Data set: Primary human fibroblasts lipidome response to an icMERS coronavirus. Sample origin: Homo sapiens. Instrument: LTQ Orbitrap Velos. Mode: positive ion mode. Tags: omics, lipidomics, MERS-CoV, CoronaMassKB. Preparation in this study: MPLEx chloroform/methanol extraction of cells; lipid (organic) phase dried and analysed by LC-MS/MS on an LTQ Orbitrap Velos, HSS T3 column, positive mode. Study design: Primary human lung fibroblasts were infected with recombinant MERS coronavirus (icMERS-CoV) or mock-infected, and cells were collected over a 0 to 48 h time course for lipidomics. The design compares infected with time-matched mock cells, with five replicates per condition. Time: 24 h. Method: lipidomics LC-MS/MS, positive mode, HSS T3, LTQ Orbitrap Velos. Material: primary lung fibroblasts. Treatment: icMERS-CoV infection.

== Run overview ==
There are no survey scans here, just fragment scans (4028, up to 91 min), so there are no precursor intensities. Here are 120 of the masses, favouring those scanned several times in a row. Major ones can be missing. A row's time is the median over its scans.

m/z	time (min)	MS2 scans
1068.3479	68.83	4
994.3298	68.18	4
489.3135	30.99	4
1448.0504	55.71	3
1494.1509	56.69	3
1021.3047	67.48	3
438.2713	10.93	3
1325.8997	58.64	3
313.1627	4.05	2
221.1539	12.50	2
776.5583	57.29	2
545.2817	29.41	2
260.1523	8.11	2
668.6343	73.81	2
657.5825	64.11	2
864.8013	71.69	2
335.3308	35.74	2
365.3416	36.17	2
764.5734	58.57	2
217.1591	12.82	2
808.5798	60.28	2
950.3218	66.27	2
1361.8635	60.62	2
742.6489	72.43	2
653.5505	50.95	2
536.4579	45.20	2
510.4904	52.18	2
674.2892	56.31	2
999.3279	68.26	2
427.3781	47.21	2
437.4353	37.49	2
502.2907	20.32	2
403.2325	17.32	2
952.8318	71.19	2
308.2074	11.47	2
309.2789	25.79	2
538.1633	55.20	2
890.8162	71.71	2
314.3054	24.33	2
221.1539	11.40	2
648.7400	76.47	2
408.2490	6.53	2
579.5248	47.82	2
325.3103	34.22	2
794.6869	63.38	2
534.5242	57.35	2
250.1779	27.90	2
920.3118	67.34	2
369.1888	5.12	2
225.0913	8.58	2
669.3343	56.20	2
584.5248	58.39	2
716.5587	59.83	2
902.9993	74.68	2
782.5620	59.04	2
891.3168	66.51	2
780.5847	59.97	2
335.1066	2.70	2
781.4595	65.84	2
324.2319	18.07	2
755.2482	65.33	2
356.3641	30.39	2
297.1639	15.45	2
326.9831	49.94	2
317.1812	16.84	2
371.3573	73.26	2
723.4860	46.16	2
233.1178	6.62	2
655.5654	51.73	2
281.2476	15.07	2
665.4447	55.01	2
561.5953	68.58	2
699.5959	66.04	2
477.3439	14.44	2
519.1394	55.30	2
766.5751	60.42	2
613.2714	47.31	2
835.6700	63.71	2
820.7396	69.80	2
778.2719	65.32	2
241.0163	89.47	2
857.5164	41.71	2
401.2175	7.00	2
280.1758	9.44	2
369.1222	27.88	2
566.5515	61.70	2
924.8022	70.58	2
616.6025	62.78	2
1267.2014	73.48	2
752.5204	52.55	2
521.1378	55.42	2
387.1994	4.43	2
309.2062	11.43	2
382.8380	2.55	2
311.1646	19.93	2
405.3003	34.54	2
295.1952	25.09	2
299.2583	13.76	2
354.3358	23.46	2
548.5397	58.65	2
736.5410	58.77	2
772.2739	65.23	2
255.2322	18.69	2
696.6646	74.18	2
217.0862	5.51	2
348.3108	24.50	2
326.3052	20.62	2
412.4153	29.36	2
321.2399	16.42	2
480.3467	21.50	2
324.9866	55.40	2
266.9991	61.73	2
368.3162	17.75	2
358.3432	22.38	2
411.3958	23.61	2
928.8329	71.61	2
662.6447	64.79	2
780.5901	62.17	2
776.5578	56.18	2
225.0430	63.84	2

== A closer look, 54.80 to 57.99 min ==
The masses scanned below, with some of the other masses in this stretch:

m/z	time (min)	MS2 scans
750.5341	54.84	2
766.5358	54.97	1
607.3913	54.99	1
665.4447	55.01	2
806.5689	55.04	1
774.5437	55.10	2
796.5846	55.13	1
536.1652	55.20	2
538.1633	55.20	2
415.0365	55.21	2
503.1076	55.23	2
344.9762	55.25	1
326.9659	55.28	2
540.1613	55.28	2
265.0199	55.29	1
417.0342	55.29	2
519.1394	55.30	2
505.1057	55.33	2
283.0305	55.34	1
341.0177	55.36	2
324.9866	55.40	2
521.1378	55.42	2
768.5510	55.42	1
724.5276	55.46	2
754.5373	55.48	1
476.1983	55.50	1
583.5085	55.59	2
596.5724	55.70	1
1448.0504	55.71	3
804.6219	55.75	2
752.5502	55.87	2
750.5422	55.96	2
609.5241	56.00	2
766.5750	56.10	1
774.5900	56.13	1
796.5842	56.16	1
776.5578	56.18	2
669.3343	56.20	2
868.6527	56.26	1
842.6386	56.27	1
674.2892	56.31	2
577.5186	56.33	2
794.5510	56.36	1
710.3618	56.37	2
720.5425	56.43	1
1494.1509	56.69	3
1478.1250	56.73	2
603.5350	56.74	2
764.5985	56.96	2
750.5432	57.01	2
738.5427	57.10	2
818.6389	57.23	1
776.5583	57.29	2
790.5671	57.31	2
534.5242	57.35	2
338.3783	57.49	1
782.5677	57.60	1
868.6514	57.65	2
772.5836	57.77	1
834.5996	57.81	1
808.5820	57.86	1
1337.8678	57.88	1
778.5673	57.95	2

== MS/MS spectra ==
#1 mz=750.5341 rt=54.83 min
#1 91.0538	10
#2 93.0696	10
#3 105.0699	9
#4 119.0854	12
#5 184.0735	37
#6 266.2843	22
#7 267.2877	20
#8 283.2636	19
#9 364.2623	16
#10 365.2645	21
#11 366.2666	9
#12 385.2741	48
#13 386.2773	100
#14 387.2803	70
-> Small ions: 119.0854 C9H11+, 105.0699 C8H9+, 93.0696 C7H9+, 91.0538 C7H7+. No confident formula. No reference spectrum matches.

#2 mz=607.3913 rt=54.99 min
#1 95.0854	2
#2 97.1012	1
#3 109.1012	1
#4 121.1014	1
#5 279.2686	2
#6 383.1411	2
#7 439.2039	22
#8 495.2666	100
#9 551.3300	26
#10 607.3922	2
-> Mass differences fit C4H8 to 551.3300. Assigned ions: 551.3300 C34H48O4P+, 495.2666 C30H40O4P+, 439.2039 C26H32O4P+. C38H56O4P+; most likely C38H55O4P as [M+H]+. No structure assigned. Confidence 0.88.
Candidates for C38H55O4P [M+H]+, with the chance of each: CC(C)(C)c1ccc(OP(=O)(Oc2ccc(C(C)(C)C)cc2C(C)(C)C)Oc2ccc(C(C)(C)C)cc2C(C)(C)C)cc1 (in silico) 16% | (2-tert-butylphenyl) bis(2,4-ditert-butylphenyl) phosphate, CC(C)(C)c1ccc(OP(=O)(Oc2ccccc2C(C)(C)C)Oc2ccc(C(C)(C)C)cc2C(C)(C)C)c(C(C)(C)C)c1 4% | not listed 80%

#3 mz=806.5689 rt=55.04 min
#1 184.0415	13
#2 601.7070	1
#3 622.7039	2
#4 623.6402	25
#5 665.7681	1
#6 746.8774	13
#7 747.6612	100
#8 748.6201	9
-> Best ion formula, uncertain: C46H81NO8P+. Some main peaks are unassigned, so the spectrum may be mixed.

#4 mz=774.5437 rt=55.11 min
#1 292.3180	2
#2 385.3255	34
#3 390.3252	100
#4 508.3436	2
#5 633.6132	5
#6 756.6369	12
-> Tentatively the lipid PE 40:6 (C45H78NO8P, [M+H-H2O]+). Confidence 0.60.

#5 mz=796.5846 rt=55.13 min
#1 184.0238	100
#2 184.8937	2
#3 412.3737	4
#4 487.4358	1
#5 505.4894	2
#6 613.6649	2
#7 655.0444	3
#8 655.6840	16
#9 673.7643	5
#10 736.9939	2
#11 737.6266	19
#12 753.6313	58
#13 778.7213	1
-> Best ion formula, uncertain: C45H83NO8P+.

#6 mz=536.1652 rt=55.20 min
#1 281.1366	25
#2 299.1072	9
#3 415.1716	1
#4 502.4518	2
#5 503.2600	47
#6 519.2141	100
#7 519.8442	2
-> Likely siloxane background ion. This scan alone may not settle the call. Confidence 0.93.

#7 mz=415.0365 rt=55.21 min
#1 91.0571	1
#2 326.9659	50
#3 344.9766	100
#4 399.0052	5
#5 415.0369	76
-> Likely inorganic or metal-containing ion. Confidence 0.80.

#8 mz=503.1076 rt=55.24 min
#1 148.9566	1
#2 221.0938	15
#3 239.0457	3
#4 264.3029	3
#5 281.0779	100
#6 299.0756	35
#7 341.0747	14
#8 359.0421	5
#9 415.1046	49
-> Likely siloxane background ion. This scan alone may not settle the call. Confidence 0.93.

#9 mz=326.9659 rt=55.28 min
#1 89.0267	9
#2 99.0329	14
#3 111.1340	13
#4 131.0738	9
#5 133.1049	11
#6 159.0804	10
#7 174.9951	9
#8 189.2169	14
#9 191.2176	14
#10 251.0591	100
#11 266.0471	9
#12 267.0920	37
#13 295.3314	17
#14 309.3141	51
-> Likely inorganic or metal-containing ion. This scan alone may not settle the call. Confidence 0.78.

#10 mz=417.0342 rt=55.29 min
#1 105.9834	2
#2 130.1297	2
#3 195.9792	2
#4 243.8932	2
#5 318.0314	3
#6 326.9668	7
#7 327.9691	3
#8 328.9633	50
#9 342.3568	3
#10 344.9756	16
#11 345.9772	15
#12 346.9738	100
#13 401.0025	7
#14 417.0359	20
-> Likely inorganic or metal-containing ion. Confidence 0.80.

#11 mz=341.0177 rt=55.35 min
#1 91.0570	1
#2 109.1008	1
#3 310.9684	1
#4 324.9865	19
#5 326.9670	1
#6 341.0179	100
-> Ranked ion formulas (unconfirmed): C14H14ClN2O2S2+ 0.39. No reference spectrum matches.

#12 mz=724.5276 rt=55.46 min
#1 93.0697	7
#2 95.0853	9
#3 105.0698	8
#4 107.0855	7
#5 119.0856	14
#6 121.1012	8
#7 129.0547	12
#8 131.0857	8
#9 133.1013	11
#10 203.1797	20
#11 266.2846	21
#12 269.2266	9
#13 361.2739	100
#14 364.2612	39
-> Composition C41H75NO7P+; not identified further. Confidence 1.00.

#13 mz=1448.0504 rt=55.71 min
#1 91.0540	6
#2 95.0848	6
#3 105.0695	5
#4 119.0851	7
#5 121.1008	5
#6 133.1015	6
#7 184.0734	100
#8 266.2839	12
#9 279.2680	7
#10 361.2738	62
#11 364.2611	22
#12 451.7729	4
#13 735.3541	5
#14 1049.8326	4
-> Tentatively the lipid PE O-36:5 (C41H74NO7P, [2M+H]+). Another ion of the same compound would help confirm this. Confidence 0.52.

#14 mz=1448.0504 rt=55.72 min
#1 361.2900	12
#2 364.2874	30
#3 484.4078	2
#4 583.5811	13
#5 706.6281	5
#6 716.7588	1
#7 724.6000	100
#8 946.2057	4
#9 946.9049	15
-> Best ion formula, uncertain: C82H149N2O14P2+. Another ion of the same compound would help confirm this. Some main peaks are unassigned, so the spectrum may be mixed.

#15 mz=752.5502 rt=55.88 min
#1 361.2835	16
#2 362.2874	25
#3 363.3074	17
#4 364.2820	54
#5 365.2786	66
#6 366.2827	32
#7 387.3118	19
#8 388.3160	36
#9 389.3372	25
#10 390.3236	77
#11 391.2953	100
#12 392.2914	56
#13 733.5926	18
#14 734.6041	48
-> Best ion formula, uncertain: C43H77NO7P+. The selected precursor is its M+2 isotope peak.

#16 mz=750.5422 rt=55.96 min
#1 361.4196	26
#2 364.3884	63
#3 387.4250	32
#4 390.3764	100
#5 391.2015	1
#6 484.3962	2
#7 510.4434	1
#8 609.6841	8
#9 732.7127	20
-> Composition C43H77NO7P+; not identified further. This scan alone may not settle the call. Some main peaks are unassigned, so the spectrum may be mixed.

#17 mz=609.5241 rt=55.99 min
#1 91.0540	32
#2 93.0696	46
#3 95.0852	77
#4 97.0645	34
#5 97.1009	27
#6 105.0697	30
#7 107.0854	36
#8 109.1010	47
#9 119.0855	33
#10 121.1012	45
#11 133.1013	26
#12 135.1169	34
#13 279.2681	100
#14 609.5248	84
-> Peaks explained: 279.2681 C19H35O+, 109.1010 C8H13+, 95.0852 C7H11+. Formula only (level 4): C41H68O3, [M+H]+.

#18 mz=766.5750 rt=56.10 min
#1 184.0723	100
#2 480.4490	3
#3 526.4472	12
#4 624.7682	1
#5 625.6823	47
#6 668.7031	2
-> ether phosphatidylcholine; PC O-36:5; C44H80NO7P; [M+H]+.

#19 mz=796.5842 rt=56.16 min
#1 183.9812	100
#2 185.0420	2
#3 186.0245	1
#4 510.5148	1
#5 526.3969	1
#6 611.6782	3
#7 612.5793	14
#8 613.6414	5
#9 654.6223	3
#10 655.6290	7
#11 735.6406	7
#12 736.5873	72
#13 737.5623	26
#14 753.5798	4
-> Best ion formula, uncertain: C45H83NO8P+. This scan alone may not settle the call.

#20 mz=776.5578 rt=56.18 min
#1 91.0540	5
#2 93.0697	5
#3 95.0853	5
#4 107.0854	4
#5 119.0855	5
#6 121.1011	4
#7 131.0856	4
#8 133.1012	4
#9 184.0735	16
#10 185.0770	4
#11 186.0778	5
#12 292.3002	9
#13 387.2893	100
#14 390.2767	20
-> Assigned ions: 390.2767 C20H41NO4P+, 387.2893 C25H39O3+, 292.3002 C20H38N+, 184.0735 C5H15NO4P+. Composition C45H79NO7P+; not identified further. Confidence 1.00.

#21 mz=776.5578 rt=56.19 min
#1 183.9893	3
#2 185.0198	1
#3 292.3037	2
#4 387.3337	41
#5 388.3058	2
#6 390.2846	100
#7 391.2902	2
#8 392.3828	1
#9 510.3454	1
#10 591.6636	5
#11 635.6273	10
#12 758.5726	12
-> Composition C45H79NO7P+; not identified further. This scan alone may not settle the call.

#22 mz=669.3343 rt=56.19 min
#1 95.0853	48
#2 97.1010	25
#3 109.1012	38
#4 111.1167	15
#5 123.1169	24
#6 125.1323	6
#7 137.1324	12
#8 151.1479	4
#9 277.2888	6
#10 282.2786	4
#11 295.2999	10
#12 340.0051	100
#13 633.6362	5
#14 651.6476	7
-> Small ions: 123.1169 C9H15+, 111.1167 C8H15+, 109.1012 C8H13+, 97.1010 C7H13+, 95.0853 C7H11+. No confident formula. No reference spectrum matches.

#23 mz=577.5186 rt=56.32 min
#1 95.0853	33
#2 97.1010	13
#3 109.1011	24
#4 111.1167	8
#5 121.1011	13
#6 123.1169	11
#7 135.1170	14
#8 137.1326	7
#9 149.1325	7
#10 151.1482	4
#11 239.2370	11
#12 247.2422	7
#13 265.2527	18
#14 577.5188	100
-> Composition C37H69O4+; not identified further. Confidence 1.00.

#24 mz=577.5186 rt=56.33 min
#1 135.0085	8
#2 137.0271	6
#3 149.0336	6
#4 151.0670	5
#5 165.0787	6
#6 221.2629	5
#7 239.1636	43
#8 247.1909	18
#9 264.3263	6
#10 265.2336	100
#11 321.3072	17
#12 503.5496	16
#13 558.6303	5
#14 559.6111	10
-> Composition C37H69O4+; not identified further. This scan alone may not settle the call. Some main peaks are unassigned, so the spectrum may be mixed.

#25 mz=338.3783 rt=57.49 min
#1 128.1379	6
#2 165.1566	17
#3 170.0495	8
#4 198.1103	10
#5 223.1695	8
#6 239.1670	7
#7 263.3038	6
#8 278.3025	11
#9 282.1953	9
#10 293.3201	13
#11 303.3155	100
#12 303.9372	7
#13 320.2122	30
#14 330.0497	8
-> Mass differences fit C2H7N to 293.3201. Best ion formula, uncertain: C23H48N+. This scan alone may not settle the call. Some main peaks are unassigned, so the spectrum may be mixed.

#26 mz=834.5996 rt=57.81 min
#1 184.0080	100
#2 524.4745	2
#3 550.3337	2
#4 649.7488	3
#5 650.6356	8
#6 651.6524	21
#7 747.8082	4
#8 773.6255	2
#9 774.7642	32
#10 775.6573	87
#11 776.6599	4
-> Best ion formula, uncertain: C48H85NO8P+. This scan alone may not settle the call.

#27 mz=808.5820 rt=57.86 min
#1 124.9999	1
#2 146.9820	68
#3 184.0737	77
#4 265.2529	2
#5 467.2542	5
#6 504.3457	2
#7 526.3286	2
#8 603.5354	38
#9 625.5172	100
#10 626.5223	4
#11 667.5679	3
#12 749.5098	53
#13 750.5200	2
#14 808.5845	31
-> Mass differences fit C3H9N to 749.5098. Tentatively the lipid PC 36:2 (C44H84NO8P, [M+Na]+). This scan alone may not settle the call. Confidence 0.66.

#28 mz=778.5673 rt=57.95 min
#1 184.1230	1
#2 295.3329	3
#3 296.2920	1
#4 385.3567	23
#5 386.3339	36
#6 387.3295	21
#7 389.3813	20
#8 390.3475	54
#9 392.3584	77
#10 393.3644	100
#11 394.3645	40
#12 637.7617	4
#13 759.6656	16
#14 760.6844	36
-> Best ion formula, uncertain: C45H79NO7P+. The selected precursor is its M+2 isotope peak. Confidence 0.65.

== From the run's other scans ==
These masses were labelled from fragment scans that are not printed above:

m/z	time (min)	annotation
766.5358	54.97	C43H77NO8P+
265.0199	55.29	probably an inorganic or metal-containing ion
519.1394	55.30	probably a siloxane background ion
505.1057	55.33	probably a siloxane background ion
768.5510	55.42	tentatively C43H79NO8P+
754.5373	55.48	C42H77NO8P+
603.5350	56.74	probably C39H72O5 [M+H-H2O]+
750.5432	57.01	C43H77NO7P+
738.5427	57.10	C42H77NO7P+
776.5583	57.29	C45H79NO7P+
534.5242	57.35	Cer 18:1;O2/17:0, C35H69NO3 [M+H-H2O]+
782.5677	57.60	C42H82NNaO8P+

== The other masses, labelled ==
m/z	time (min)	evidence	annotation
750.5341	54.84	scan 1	unknown
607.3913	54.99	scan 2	probably C38H55O4P [M+H]+
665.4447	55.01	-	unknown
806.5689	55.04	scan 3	tentatively C46H81NO8P+ (the spectrum may be mixed)
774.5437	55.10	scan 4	tentatively PE 40:6, C45H78NO8P [M+H-H2O]+
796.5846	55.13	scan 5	tentatively C45H83NO8P+
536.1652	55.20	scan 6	probably a siloxane background ion
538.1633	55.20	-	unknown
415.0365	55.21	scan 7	probably an inorganic or metal-containing ion
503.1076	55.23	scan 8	probably a siloxane background ion
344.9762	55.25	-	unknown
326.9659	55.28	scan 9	probably an inorganic or metal-containing ion
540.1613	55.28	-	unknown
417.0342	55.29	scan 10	probably an inorganic or metal-containing ion
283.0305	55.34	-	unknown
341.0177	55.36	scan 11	unknown
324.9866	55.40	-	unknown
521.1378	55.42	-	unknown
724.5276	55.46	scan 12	C41H75NO7P+
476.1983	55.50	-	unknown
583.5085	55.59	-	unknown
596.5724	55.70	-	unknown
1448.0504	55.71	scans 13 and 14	tentatively PE O-36:5, C41H74NO7P [2M+H]+
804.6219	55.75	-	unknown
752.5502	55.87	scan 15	perhaps an isotope peak of C43H77NO7P+
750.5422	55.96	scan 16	probably C43H77NO7P+ (the spectrum may be mixed)
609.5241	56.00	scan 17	probably C41H68O3 [M+H]+
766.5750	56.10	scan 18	PC O-36:5, C44H80NO7P [M+H]+
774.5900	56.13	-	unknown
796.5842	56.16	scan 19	tentatively C45H83NO8P+
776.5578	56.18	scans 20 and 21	C45H79NO7P+
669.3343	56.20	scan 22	unknown
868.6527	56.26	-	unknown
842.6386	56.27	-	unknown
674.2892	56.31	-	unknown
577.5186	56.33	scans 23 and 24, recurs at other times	C37H69O4+ (perhaps background, or a peak's tail)
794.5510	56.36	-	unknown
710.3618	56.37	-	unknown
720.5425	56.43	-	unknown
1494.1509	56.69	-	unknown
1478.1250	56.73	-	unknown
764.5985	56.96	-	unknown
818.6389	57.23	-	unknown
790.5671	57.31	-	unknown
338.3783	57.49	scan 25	tentatively C23H48N+ (the spectrum may be mixed)
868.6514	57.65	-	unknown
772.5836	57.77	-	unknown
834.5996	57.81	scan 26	tentatively C48H85NO8P+
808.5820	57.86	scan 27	tentatively PC 36:2, C44H84NO8P [M+Na]+
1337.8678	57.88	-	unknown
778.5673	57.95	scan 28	perhaps an isotope peak of C45H79NO7P+